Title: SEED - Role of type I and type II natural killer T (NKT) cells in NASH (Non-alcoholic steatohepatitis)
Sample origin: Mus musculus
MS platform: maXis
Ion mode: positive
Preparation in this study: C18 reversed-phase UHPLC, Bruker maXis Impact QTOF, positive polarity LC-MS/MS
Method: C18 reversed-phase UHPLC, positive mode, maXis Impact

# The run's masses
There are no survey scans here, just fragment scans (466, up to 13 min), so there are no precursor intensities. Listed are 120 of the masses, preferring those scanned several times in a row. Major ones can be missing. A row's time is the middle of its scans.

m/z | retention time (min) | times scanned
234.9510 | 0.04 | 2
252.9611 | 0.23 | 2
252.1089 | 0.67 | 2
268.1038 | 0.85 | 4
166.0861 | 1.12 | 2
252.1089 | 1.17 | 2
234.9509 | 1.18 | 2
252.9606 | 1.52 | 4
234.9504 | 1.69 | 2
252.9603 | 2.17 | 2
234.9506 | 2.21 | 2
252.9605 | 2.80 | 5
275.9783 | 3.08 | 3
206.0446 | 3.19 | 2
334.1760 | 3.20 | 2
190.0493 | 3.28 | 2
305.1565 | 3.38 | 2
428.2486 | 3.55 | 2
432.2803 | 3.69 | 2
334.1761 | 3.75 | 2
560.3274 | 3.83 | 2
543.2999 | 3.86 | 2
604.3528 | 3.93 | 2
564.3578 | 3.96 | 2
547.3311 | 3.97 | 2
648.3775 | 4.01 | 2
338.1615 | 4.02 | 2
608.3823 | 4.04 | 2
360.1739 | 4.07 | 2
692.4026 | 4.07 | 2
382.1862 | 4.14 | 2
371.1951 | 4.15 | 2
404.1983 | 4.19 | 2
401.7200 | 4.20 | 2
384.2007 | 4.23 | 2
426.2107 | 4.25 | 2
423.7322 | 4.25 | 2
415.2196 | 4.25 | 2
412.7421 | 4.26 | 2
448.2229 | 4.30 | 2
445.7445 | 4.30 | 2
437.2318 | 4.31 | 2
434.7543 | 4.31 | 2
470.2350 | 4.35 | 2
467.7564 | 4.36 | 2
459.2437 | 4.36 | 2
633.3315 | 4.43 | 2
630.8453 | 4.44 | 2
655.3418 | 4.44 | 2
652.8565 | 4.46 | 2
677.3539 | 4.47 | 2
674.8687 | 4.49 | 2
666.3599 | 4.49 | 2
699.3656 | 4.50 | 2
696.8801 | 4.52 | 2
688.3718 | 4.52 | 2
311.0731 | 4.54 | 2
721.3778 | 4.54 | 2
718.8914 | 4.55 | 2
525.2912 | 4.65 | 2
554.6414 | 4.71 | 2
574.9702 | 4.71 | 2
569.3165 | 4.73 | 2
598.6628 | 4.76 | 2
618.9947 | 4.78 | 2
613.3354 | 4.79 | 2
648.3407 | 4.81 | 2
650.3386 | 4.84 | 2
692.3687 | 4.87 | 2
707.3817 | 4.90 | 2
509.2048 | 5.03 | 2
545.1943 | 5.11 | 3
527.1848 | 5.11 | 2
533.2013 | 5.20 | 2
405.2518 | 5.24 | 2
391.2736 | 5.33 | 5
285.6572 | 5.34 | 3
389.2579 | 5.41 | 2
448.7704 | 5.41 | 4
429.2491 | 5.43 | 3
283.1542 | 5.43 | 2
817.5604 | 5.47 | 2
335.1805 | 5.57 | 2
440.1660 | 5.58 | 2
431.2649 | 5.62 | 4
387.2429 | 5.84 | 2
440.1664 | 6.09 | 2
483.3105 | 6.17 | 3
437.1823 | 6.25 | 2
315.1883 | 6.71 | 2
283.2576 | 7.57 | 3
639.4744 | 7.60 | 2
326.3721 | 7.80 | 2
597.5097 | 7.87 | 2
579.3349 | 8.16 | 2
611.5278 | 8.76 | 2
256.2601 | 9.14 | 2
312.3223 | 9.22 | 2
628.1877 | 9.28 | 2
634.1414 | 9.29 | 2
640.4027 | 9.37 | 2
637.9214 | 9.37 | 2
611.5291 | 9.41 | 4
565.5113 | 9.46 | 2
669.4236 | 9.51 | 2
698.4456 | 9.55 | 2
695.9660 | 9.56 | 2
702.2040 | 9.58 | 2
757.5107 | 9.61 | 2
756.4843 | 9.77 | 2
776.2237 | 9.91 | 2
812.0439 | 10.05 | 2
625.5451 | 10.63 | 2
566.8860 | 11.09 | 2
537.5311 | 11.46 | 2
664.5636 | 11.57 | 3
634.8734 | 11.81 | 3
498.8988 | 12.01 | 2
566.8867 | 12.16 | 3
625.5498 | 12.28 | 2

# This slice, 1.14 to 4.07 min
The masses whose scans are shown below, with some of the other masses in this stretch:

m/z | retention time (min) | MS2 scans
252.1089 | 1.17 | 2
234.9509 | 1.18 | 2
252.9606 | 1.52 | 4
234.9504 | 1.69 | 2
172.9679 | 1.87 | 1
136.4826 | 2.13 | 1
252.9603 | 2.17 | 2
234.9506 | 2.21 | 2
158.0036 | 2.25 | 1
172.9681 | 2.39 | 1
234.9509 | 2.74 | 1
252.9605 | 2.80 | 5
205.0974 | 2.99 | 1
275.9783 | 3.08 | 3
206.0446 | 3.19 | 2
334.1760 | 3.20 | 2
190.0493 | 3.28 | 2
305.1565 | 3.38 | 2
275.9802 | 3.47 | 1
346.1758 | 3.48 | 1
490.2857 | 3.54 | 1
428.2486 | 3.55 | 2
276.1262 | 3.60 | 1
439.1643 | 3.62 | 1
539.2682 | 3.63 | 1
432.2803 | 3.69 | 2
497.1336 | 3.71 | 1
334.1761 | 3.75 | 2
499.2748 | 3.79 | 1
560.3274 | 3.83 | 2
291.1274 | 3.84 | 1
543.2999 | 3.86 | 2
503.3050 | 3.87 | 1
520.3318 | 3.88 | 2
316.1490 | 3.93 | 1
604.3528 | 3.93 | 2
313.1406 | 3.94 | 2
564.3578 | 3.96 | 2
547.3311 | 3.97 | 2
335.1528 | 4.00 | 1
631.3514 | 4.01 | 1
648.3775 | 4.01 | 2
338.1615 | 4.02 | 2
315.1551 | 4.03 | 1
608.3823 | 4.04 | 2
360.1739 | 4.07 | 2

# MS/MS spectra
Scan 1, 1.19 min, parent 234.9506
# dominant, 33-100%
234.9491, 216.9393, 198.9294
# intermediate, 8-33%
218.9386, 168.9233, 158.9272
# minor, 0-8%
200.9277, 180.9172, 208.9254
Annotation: Reads as inorganic or metal-containing ion.

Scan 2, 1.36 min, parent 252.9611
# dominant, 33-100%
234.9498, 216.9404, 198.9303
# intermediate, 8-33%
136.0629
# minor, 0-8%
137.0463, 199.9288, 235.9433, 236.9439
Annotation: Reads as inorganic or metal-containing ion.

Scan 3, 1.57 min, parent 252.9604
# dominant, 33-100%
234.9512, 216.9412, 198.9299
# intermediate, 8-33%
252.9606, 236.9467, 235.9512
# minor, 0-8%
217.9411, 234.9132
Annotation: Reads as inorganic or metal-containing ion.

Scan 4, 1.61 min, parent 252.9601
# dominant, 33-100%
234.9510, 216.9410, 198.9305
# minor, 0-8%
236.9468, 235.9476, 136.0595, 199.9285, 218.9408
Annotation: Reads as inorganic or metal-containing ion.

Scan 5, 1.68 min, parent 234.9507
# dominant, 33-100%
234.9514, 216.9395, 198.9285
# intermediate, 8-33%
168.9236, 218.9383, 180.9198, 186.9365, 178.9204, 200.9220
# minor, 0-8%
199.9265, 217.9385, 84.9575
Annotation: Reads as inorganic or metal-containing ion.

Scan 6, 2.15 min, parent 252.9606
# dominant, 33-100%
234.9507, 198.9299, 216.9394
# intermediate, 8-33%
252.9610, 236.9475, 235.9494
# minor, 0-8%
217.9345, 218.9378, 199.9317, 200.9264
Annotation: Reads as inorganic or metal-containing ion.

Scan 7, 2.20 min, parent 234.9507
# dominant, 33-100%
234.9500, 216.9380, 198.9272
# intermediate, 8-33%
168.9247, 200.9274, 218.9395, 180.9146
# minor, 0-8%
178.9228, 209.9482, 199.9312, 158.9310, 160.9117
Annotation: Reads as inorganic or metal-containing ion.

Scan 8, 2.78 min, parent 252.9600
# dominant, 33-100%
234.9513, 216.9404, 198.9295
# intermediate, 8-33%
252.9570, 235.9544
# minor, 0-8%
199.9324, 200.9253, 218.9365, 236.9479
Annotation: Reads as inorganic or metal-containing ion.

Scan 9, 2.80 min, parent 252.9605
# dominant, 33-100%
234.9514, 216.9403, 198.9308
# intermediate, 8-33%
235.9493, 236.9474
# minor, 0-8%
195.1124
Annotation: Reads as inorganic or metal-containing ion.

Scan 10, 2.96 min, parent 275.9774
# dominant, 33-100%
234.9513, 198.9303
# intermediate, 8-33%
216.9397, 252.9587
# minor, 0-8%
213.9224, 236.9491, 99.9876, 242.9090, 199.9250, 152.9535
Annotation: Reads as inorganic or metal-containing ion.

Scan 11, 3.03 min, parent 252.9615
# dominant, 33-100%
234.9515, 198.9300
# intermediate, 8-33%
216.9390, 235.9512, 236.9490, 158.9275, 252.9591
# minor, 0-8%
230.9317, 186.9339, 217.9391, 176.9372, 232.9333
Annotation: Reads as inorganic or metal-containing ion.

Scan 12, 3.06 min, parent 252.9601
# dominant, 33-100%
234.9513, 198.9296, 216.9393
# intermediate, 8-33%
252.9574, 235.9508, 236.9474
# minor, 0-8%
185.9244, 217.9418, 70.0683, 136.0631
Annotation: Reads as inorganic or metal-containing ion.

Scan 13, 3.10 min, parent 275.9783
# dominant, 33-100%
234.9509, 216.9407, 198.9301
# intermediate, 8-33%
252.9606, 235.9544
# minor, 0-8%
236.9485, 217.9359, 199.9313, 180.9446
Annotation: Reads as inorganic or metal-containing ion.

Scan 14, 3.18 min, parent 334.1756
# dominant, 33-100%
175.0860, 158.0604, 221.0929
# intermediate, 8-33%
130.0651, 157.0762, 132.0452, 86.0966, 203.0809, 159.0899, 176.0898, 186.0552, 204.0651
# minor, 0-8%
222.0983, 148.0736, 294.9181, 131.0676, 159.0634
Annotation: C17H24N3O4+; most likely C17H23N3O4 as [M+H]+. No structure assigned. Likely class: Carboxylic acids and derivatives.
Possible structures for C17H23N3O4 [M+H]+ (probability): CC(C)CC(NC(=O)C(N)CC1C(=O)Nc2ccccc21)C(=O)O 0.11 | CC(C)CC(N)C(=O)NC(CC1C(=O)Nc2ccccc21)C(=O)O (in silico) 0.04 | not listed 0.85
Peak formulas, by exact mass: 86.0966 C5H12N+ | 130.0651 C9H8N+ | 132.0452 C8H6NO+ | 157.0762 C10H9N2+ | 158.0604 C10H8NO+ | 175.0860 C10H11N2O+ | 186.0552 C11H8NO2+ | 203.0809 C11H11N2O2+ | 204.0651 C11H10NO3+ | 221.0929 C11H13N2O3+

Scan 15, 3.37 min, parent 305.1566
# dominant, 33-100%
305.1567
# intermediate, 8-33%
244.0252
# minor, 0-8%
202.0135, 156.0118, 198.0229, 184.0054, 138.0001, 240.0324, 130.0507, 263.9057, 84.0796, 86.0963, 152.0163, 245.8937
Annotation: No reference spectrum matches. No formula scored well. By mass alone: 86.0963 C5H12N+.

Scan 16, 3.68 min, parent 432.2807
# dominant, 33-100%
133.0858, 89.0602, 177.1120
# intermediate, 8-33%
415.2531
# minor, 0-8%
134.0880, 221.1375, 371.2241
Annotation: Likely Nonaethylene glycol, OCCOCCOCCOCCOCCOCCOCCOCCOCCO (C18H38O10, [M+NH4]+). Likely class: Organooxygen compounds.
Possible structures for C18H38O10 [M+NH4]+ (probability): Nonaethylene glycol, OCCOCCOCCOCCOCCOCCOCCOCCOCCO 0.88 | not listed 0.12
Peak formulas, by exact mass: 89.0602 C4H9O2+ (piece *CCOCCO) | 133.0858 C6H13O3+ (piece *CCOCCOCCO) | 221.1375 C10H21O5+ (piece *CCOCCOCCOCCOCCO) | 415.2531 C18H39O10+ (loss of NH3)

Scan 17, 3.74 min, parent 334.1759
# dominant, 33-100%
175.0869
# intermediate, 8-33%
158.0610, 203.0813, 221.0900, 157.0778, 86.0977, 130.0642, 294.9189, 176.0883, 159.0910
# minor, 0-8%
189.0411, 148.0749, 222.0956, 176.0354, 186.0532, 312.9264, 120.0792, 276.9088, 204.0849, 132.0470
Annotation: C17H24N3O4+; most likely C17H23N3O4 as [M+H]+. No structure assigned. Likely class: Carboxylic acids and derivatives.
Possible structures for C17H23N3O4 [M+H]+ (probability): CC(C)CC(NC(=O)C(N)CC1C(=O)Nc2ccccc21)C(=O)O 0.11 | CC(C)CC(N)C(=O)NC(CC1C(=O)Nc2ccccc21)C(=O)O (in silico) 0.04 | not listed 0.85
Peak formulas, by exact mass: 130.0642 C9H8N+ | 148.0749 C9H10NO+ | 158.0610 C10H8NO+ | 159.0910 C10H11N2+ | 175.0869 C10H11N2O+ | 176.0354 C9H6NO3+ | 203.0813 C11H11N2O2+

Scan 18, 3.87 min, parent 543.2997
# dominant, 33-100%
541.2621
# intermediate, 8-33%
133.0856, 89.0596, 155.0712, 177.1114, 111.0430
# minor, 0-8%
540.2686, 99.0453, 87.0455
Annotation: Tentative composition C24H47O13+. Much of the strong signal is not assigned to this ion.

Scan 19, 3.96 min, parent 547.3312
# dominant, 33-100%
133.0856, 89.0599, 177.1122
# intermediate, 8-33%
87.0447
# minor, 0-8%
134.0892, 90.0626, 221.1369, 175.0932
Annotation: Tentatively dodecaethylene glycol, OCCOCCOCCOCCOCCOCCOCCOCCOCCOCCOCCOCCO (C24H50O13, [M+H]+). Likely class: Organooxygen compounds.
Possible structures for C24H50O13 [M+H]+ (probability): dodecaethylene glycol, OCCOCCOCCOCCOCCOCCOCCOCCOCCOCCOCCOCCO 0.69 | not listed 0.31
Peak formulas, by exact mass: 87.0447 C4H7O2+ | 89.0599 C4H9O2+ | 133.0856 C6H13O3+ | 221.1369 C10H21O5+

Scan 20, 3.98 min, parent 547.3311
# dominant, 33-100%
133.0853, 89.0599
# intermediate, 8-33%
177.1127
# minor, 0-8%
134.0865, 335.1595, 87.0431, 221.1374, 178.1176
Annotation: Likely dodecaethylene glycol, OCCOCCOCCOCCOCCOCCOCCOCCOCCOCCOCCOCCO (C24H50O13, [M+H]+). Likely class: Organooxygen compounds.
Possible structures for C24H50O13 [M+H]+ (probability): dodecaethylene glycol, OCCOCCOCCOCCOCCOCCOCCOCCOCCOCCOCCOCCO 0.82 | not listed 0.18
Peak formulas, by exact mass: 87.0431 C4H7O2+ | 89.0599 C4H9O2+ (piece *CCOCCO) | 133.0853 C6H13O3+ (piece *CCOCCOCCO) | 221.1374 C10H21O5+ (piece *CCOCCOCCOCCOCCO)

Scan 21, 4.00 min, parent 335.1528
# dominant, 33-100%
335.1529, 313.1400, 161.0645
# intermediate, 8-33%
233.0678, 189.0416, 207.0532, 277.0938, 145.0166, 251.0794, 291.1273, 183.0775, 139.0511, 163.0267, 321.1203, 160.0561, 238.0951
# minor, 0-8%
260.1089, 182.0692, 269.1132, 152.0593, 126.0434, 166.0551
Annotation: Reads as metal adduct ion.

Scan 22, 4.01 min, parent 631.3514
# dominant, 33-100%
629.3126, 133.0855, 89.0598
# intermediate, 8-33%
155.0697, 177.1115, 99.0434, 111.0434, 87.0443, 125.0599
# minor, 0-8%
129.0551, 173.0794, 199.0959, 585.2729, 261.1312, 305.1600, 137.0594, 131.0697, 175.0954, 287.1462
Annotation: C28H55O15+; most likely C28H54O15 as [M+H]+. No structure assigned.
Peak formulas, by exact mass: 87.0443 C4H7O2+ | 89.0598 C4H9O2+ | 99.0434 C5H7O2+ | 111.0434 C6H7O2+ | 125.0599 C7H9O2+ | 129.0551 C6H9O3+ | 131.0697 C6H11O3+ | 133.0855 C6H13O3+ | 137.0594 C8H9O2+ | 155.0697 C8H11O3+ | 175.0954 C8H15O4+ | 199.0959 C10H15O4+ | 305.1600 C14H25O7+

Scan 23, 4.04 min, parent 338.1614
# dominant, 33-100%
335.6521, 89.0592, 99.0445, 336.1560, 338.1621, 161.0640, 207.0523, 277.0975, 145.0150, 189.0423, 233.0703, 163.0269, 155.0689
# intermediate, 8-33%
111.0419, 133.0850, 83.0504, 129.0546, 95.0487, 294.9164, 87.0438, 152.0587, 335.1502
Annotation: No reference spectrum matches. No formula scored well. By mass alone: 99.0445 C5H7O2+, 89.0592 C4H9O2+, 87.0438 C4H7O2+. Possible markers: 89.0592 (polyethylene glycol unit).

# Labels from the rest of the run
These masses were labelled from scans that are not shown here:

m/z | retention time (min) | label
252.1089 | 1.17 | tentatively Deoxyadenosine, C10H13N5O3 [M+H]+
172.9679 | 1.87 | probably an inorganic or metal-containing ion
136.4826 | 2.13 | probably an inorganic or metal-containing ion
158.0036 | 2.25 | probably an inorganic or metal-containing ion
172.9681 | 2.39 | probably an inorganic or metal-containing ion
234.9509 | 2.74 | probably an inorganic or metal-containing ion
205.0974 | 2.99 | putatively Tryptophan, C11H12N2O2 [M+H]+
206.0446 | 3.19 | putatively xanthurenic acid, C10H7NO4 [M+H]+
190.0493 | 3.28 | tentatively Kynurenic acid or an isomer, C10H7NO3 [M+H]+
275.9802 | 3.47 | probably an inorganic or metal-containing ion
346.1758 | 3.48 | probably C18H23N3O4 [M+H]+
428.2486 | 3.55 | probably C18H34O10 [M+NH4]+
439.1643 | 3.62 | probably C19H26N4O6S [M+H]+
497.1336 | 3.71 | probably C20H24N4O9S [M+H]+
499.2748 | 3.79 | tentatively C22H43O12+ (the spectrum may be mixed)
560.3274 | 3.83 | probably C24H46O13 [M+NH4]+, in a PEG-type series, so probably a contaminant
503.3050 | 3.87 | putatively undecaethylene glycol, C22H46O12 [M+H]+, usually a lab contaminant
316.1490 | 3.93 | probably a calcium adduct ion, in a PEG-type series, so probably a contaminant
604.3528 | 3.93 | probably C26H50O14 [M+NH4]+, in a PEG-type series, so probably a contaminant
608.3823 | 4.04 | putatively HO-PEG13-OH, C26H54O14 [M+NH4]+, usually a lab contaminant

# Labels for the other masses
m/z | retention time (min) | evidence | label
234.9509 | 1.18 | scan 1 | probably an inorganic or metal-containing ion
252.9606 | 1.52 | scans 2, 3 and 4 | probably an inorganic or metal-containing ion
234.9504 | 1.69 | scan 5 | probably an inorganic or metal-containing ion
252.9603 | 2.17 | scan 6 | probably an inorganic or metal-containing ion
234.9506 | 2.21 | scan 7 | probably an inorganic or metal-containing ion
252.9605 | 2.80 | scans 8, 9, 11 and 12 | probably an inorganic or metal-containing ion
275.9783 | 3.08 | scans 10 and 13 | probably an inorganic or metal-containing ion
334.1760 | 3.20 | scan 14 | probably C17H23N3O4 [M+H]+
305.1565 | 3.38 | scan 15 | no label
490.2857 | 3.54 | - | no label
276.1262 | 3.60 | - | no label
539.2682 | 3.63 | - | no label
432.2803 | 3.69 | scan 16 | likely Nonaethylene glycol, C18H38O10 [M+NH4]+, usually a lab contaminant
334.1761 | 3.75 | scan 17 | probably C17H23N3O4 [M+H]+
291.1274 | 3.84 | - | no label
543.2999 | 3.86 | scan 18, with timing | probably [M+H]+ of the molecule that gives 560.3274 (C24H46O13), in a PEG-type series, so probably a contaminant
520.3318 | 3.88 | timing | probably [M+NH4]+ of the molecule that gives 503.3050 (putatively undecaethylene glycol), usually a lab contaminant
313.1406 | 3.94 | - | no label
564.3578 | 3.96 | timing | probably [M+NH4]+ of the molecule that gives 547.3311 (likely dodecaethylene glycol), usually a lab contaminant
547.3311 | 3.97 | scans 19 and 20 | likely dodecaethylene glycol, C24H50O13 [M+H]+, usually a lab contaminant
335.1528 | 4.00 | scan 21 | probably a metal adduct ion
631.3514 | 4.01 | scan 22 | probably C28H54O15 [M+H]+
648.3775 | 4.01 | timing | probably [M+NH4]+ of the molecule that gives 631.3514 (C28H54O15)
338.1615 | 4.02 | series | probably an ethoxylated polymer, in a series 44.026 Da apart in neutral mass
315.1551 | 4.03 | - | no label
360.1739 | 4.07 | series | probably an ethoxylated polymer, in a series 44.026 Da apart in neutral mass

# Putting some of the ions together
- At 3.83 min, 2 masses probably come from one molecule, C24H46O13, in a PEG-type series, so probably a contaminant: 560.3274 [M+NH4]+ and 543.2999 [M+H]+.
- At 3.87 min, 2 masses probably come from one molecule, putatively undecaethylene glycol (C22H46O12), usually a lab contaminant: 503.3050 [M+H]+ and 520.3318 [M+NH4]+.
- At 3.97 min, 2 masses probably come from one molecule, likely dodecaethylene glycol (C24H50O13), usually a lab contaminant: 547.3311 [M+H]+ and 564.3578 [M+NH4]+.
- At 4.01 min, 2 masses probably come from one molecule, C28H54O15: 631.3514 [M+H]+ and 648.3775 [M+NH4]+.